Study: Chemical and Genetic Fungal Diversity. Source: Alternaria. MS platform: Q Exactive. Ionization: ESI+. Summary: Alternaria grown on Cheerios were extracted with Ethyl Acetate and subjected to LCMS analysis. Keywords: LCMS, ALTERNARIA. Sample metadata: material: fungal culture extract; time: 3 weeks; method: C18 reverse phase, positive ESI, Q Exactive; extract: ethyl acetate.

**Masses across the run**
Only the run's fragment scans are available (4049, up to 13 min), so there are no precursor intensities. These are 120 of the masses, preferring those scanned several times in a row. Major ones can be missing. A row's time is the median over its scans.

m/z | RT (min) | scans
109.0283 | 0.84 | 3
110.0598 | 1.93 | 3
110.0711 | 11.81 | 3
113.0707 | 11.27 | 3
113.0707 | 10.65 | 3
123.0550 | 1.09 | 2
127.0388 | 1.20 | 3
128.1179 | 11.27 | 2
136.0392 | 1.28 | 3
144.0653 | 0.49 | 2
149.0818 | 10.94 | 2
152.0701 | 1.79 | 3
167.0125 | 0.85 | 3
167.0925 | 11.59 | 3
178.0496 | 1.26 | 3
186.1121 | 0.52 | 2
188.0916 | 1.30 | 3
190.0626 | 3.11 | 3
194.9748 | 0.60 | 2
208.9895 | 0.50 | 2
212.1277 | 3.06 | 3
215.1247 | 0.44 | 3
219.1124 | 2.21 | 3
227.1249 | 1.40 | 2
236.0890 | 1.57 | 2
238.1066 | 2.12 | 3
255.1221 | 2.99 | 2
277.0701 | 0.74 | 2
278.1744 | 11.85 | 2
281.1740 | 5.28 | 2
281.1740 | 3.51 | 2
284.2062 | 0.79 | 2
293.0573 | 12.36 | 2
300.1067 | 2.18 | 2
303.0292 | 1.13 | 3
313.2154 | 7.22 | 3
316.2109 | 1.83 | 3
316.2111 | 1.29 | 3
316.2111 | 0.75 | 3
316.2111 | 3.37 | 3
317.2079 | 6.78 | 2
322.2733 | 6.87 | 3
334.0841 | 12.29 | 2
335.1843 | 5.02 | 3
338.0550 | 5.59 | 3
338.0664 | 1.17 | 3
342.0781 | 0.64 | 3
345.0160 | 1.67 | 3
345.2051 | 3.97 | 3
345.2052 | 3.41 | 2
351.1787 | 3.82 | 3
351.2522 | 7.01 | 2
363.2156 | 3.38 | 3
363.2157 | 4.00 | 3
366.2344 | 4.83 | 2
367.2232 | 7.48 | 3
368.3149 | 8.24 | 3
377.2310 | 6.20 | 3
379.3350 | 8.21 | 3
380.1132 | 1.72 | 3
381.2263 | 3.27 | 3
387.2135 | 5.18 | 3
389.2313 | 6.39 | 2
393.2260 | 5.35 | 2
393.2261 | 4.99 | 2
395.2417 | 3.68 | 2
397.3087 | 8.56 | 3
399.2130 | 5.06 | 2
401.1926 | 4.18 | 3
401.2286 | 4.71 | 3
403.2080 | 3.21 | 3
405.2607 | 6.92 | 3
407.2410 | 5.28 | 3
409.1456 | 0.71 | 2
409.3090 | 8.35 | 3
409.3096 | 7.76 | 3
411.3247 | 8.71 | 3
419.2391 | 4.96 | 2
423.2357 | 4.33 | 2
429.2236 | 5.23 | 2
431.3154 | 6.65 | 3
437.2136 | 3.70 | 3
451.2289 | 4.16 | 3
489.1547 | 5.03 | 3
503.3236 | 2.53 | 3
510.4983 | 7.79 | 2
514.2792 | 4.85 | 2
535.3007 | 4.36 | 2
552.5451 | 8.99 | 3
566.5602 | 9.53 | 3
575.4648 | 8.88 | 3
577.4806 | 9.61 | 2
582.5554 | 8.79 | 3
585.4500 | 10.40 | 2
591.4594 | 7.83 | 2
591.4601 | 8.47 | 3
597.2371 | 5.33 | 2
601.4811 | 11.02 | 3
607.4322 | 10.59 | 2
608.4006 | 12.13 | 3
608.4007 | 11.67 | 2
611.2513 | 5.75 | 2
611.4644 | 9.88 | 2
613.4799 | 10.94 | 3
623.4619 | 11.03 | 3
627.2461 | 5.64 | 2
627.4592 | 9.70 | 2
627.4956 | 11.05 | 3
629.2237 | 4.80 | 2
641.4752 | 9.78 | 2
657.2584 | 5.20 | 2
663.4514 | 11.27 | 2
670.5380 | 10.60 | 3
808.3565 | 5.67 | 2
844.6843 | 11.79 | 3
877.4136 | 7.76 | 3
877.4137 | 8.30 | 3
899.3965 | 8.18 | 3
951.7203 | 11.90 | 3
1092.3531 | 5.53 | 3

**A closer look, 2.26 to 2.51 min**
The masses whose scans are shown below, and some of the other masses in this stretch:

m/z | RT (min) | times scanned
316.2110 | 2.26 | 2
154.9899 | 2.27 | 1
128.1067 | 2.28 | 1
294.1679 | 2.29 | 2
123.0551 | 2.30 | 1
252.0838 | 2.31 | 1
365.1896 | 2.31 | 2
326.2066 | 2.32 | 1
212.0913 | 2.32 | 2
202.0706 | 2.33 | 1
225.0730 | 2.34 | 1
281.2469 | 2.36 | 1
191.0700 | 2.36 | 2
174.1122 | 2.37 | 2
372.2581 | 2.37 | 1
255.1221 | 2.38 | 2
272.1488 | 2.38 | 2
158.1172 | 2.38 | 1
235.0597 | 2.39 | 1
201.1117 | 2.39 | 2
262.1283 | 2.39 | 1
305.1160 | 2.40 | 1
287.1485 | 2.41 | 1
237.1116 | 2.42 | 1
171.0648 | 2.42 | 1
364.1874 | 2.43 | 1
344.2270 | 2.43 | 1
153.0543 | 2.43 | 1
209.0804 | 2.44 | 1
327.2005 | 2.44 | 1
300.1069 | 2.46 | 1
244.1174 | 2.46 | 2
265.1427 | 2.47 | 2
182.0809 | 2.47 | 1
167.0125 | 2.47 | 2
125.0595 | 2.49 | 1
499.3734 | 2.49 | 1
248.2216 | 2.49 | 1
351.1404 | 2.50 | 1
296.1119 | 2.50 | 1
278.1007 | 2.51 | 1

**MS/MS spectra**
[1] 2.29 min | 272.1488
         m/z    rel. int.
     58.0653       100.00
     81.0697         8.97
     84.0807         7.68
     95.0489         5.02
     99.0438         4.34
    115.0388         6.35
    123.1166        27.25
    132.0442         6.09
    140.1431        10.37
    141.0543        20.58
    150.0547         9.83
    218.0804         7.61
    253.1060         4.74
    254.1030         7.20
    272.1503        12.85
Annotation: Ion formula C13H22NO5+; adduct and structure open. A better scan would help confirm this.

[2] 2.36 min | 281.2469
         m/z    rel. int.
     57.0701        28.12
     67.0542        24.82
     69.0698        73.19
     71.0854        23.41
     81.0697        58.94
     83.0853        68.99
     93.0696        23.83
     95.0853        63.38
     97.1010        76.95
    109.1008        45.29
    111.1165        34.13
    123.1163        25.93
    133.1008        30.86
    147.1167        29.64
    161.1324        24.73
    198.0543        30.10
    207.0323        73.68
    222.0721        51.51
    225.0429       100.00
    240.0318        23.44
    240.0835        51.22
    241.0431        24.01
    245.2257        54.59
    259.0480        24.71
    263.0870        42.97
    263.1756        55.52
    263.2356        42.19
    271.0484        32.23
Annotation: Losses from the precursor: H2O to 263.2356, 2 H2O to 245.2257. Ion formula C18H33O2+; adduct and structure open.

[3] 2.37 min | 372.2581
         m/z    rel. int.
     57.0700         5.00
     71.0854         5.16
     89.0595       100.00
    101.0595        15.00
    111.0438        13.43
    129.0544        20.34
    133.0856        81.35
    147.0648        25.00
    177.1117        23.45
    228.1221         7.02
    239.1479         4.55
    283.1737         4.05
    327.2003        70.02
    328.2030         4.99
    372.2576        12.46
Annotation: Losses from the precursor: C2H7N to 327.2003. Ion formula probably C16H38NO8+. Likely class: Organooxygen compounds. A better scan would help confirm this.
Chance of each structure for C16H34O8 [M+NH4]+: 30% CCOCCOCCOCCOCCOCCOCCOCCO; 70% other

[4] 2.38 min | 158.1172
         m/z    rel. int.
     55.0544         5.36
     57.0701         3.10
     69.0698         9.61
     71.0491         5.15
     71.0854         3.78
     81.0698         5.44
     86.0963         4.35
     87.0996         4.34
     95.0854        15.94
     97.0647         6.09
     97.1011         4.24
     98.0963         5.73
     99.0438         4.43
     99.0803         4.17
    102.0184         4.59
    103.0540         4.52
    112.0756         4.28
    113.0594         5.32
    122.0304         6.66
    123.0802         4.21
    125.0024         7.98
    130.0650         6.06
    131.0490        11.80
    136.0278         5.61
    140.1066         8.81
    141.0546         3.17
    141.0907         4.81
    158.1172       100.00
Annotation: Ion formula C8H16NO2+; adduct and structure open.

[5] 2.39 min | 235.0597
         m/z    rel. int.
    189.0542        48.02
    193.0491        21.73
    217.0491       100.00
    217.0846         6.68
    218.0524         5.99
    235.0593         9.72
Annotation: Likely formula C12H10O5 ([M+H]+, ion C12H11O5+).
Chance of each structure for C12H10O5 [M+H]+: 12% Cc1cc(=O)c2c(CC(=O)O)cc(O)cc2o1; 8% Anhydrobrazilic Acid, COc1ccc2c(=O)c(CC(=O)O)coc2c1; 4% 6-acetyl-5,7-dihydroxy-2-methylchromen-4-one, CC(=O)c1c(O)cc2oc(C)cc(=O)c2c1O; 76% other

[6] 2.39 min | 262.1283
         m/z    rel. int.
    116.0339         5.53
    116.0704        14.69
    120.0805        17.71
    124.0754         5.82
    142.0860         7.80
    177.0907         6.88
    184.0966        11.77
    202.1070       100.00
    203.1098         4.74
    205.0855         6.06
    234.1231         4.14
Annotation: Likely formula C11H19NO6 ([M+H]+, ion C11H20NO6+). Likely class: Carboxylic acids and derivatives.
Chance of each structure for C11H19NO6 [M+H]+: 12% CC(=O)OCC(C)(C)C(O)C(=O)NCCC(=O)O (in silico); 5% CC(=O)OC(=O)CCNC(=O)C(O)C(C)(C)CO; 83% other

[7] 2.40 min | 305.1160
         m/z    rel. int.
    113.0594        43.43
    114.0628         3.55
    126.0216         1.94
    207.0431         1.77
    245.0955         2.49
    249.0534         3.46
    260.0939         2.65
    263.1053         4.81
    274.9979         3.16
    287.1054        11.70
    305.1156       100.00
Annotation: Losses from the precursor: H2O to 287.1054, C2H2O to 263.1053. Assigned product ions: 287.1054 C12H19N2O4S+, 263.1053 C10H19N2O4S+, 260.0939 C11H18NO4S+, 249.0534 C8H13N2O5S+, 245.0955 C10H17N2O3S+, 113.0594 C6H9O2+. Ion formula probably C12H21N2O5S+.

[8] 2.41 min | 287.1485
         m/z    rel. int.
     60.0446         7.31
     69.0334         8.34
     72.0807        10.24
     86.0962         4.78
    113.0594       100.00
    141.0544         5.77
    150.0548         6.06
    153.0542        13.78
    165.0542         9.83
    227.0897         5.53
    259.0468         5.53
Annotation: [M+H]+ of C14H22O6; best candidate, uncertain: C=C(C)C(=O)OCCOCCOCCOC(=O)C(=C)C.
Chance of each structure for C14H22O6 [M+H]+: 59% C=C(C)C(=O)OCCOCCOCCOC(=O)C(=C)C; 41% other

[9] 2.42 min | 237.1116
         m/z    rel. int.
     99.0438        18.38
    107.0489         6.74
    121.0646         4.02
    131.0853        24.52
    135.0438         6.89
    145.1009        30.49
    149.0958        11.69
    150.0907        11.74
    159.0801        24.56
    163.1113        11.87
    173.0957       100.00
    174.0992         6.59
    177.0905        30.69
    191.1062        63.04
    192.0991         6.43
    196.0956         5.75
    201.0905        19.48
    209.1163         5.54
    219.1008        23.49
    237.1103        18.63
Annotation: Ion formula C13H17O4+; adduct and structure open.

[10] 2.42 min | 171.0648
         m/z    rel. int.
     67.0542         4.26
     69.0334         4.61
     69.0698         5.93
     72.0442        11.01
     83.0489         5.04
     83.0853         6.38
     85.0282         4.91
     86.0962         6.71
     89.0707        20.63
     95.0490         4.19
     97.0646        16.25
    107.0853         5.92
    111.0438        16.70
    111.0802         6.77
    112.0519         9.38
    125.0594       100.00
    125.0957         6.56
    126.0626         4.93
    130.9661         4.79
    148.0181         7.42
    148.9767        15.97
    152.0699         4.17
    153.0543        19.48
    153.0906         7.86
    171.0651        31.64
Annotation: Assigned ions: 153.0543 C8H9O3+, 125.0594 C7H9O2+, 111.0438 C6H7O2+, 97.0646 C6H9O+. Likely formula C8H10O4 ([M+H]+, ion C8H11O4+).
Chance of each structure for C8H10O4 [M+H]+: 8% Penicillic acid, C=C(C)C(=O)C(=CC(=O)O)OC; 6% 5-hydroxy-4-methoxy-5-prop-1-en-2-ylfuran-2-one, C=C(C)C1(O)OC(=O)C=C1OC; 86% other

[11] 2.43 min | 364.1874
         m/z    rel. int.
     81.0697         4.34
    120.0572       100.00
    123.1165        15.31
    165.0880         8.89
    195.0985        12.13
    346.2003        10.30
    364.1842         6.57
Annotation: Likely formula C17H30ClNO5 ([M+H]+, ion C17H31ClNO5+).
Chance of each structure for C17H30ClNO5 [M+H]+: 18% CC1(C)CC(OC(=O)CCC(=O)OCCO)CC(C)(C)N1CCCl (in silico); 82% other

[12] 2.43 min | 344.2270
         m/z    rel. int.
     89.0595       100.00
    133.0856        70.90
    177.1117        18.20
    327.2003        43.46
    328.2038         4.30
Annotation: C14H30O8, seen as [M+NH4]+; assigned to heptaethylene glycol, OCCOCCOCCOCCOCCOCCOCCO. Likely class: Organooxygen compounds.
Chance of each structure for C14H30O8 [M+NH4]+: 96% heptaethylene glycol, OCCOCCOCCOCCOCCOCCOCCO; 4% other

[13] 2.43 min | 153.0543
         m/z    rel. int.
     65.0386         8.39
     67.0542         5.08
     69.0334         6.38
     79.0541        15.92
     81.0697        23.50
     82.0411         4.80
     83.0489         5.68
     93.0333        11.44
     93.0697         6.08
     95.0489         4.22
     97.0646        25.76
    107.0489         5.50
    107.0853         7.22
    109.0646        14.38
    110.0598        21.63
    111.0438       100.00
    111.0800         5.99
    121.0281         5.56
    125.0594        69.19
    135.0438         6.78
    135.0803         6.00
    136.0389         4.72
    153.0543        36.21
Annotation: Comes out with scan 10, and together they fit one molecule, C8H10O4, as [M+H]+ there and [M+H-H2O]+ here. The ion is then C8H9O3+.

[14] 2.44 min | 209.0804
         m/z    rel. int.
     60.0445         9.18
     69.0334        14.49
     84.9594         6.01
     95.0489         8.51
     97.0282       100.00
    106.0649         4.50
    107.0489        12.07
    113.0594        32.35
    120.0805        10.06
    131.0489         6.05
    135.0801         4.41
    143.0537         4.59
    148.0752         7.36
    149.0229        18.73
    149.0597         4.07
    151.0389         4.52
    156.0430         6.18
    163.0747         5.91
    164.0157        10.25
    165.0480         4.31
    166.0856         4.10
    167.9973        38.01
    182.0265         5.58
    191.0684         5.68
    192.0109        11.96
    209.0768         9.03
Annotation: Fragments with one fitting formula: 113.0594 C6H9O2+, 107.0489 C7H7O+, 97.0282 C5H5O2+, 69.0334 C4H5O+, 60.0445 C2H6NO+.

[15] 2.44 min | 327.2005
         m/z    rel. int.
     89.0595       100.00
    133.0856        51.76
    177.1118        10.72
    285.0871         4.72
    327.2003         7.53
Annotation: Comes out with scan 12, and the two masses fit one molecule, C14H30O8, as [M+NH4]+ there and [M+H]+ here. C14H30O8, seen as [M+H]+; assigned to heptaethylene glycol, OCCOCCOCCOCCOCCOCCOCCO. Likely class: Organooxygen compounds.
Chance of each structure for C14H30O8 [M+H]+: 97% heptaethylene glycol, OCCOCCOCCOCCOCCOCCOCCO; 3% other

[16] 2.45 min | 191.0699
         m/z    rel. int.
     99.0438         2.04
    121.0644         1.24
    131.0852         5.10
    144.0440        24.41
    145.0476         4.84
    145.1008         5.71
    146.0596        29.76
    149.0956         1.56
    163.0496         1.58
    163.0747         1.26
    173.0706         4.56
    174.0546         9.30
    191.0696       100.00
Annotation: Ion formula C11H11O3+; adduct and structure open. A better scan would help confirm this.

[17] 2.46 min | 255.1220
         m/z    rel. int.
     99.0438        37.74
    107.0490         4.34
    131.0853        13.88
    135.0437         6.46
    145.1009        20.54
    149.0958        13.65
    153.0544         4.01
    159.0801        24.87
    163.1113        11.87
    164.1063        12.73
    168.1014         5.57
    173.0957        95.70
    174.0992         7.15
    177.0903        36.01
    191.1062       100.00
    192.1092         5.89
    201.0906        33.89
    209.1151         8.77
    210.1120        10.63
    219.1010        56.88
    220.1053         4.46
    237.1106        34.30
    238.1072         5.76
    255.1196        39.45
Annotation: Peaks explained: 191.1062 C12H15O2+, 173.0957 C12H13O+. Likely formula C13H18O5 ([M+H]+, ion C13H19O5+).

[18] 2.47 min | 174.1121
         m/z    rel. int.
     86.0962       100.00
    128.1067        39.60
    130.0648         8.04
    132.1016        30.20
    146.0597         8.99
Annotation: Fragment formulas: 132.1016 C6H14NO2+, 128.1067 C7H14NO+, 86.0962 C5H12N+. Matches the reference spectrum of N-acetyl-l-leucine. Formula C8H15NO3, ion [M+H]+, structure CC(=O)NC(CC(C)C)C(=O)O. Ambiguous: N-Acetyl-D-allo-isoleucine (CCC(C)C(N=C(C)O)C(=O)O) fits too. (Carboxylic acids and derivatives)

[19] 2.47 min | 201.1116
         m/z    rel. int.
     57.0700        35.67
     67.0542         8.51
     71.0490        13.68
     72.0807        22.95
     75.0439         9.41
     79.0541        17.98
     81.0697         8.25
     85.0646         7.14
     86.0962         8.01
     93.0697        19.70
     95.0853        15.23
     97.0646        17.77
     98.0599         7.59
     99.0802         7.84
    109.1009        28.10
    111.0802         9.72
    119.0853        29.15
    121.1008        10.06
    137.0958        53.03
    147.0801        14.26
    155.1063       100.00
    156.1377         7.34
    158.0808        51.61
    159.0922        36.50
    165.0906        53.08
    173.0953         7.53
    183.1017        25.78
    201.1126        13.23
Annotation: Ion formula C10H17O4+; adduct and structure open.

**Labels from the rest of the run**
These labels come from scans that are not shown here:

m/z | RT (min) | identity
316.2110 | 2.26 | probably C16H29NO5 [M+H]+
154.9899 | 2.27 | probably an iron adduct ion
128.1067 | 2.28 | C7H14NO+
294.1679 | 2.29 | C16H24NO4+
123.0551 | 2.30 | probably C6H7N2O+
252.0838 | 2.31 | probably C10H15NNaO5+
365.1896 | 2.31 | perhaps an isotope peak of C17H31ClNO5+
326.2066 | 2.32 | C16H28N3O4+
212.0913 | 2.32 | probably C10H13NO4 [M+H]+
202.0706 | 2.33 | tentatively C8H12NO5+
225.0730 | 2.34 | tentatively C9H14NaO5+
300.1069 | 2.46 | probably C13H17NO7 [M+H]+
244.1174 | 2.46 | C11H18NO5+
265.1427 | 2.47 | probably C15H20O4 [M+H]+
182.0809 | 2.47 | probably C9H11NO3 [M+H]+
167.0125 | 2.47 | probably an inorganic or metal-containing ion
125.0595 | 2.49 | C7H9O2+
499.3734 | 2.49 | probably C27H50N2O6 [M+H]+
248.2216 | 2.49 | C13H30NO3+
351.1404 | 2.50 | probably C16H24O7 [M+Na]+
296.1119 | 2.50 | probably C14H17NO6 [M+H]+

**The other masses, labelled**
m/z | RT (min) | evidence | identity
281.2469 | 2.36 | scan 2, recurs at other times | C18H33O2+ (perhaps background, or a peak's tail)
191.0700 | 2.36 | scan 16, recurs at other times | probably C11H11O3+ (perhaps background, or a peak's tail)
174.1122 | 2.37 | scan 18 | putatively N-acetyl-l-leucine or an isomer, C8H15NO3 [M+H]+
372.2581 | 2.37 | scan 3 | tentatively C16H38NO8+
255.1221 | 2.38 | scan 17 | probably C13H18O5 [M+H]+
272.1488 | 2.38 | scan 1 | probably C13H22NO5+
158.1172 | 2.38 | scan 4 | C8H16NO2+
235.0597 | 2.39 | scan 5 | probably C12H10O5 [M+H]+
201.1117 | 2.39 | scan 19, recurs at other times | C10H17O4+ (perhaps background, or a peak's tail)
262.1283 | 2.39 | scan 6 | probably C11H19NO6 [M+H]+
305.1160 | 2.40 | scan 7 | tentatively C12H21N2O5S+
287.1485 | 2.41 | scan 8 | tentatively C=C(C)C(=O)OCCOCCOCCOC(=O)C(=C)C, C14H22O6 [M+H]+, usually a lab contaminant
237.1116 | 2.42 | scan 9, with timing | probably [M+H-H2O]+ of the molecule that gives 255.1221 (C13H18O5)
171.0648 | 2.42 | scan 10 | probably C8H10O4 [M+H]+
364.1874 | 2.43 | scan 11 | probably C17H30ClNO5 [M+H]+
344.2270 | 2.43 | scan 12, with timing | probably [M+NH4]+ of the molecule that gives 327.2005 (heptaethylene glycol), usually a lab contaminant
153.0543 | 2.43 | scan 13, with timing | probably [M+H-H2O]+ of the molecule that gives 171.0648 (C8H10O4)
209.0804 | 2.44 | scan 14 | not assigned
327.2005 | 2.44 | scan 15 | heptaethylene glycol, C14H30O8 [M+H]+, usually a lab contaminant
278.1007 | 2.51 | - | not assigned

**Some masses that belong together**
- At 2.38 min, 2 masses probably come from one molecule, C13H18O5: 255.1221 [M+H]+ and 237.1116 [M+H-H2O]+.
- At 2.42 min, 2 masses probably come from one molecule, C8H10O4: 171.0648 [M+H]+ and 153.0543 [M+H-H2O]+.
- At 2.44 min, 2 masses probably come from one molecule, heptaethylene glycol (C14H30O8), usually a lab contaminant: 327.2005 [M+H]+ and 344.2270 [M+NH4]+.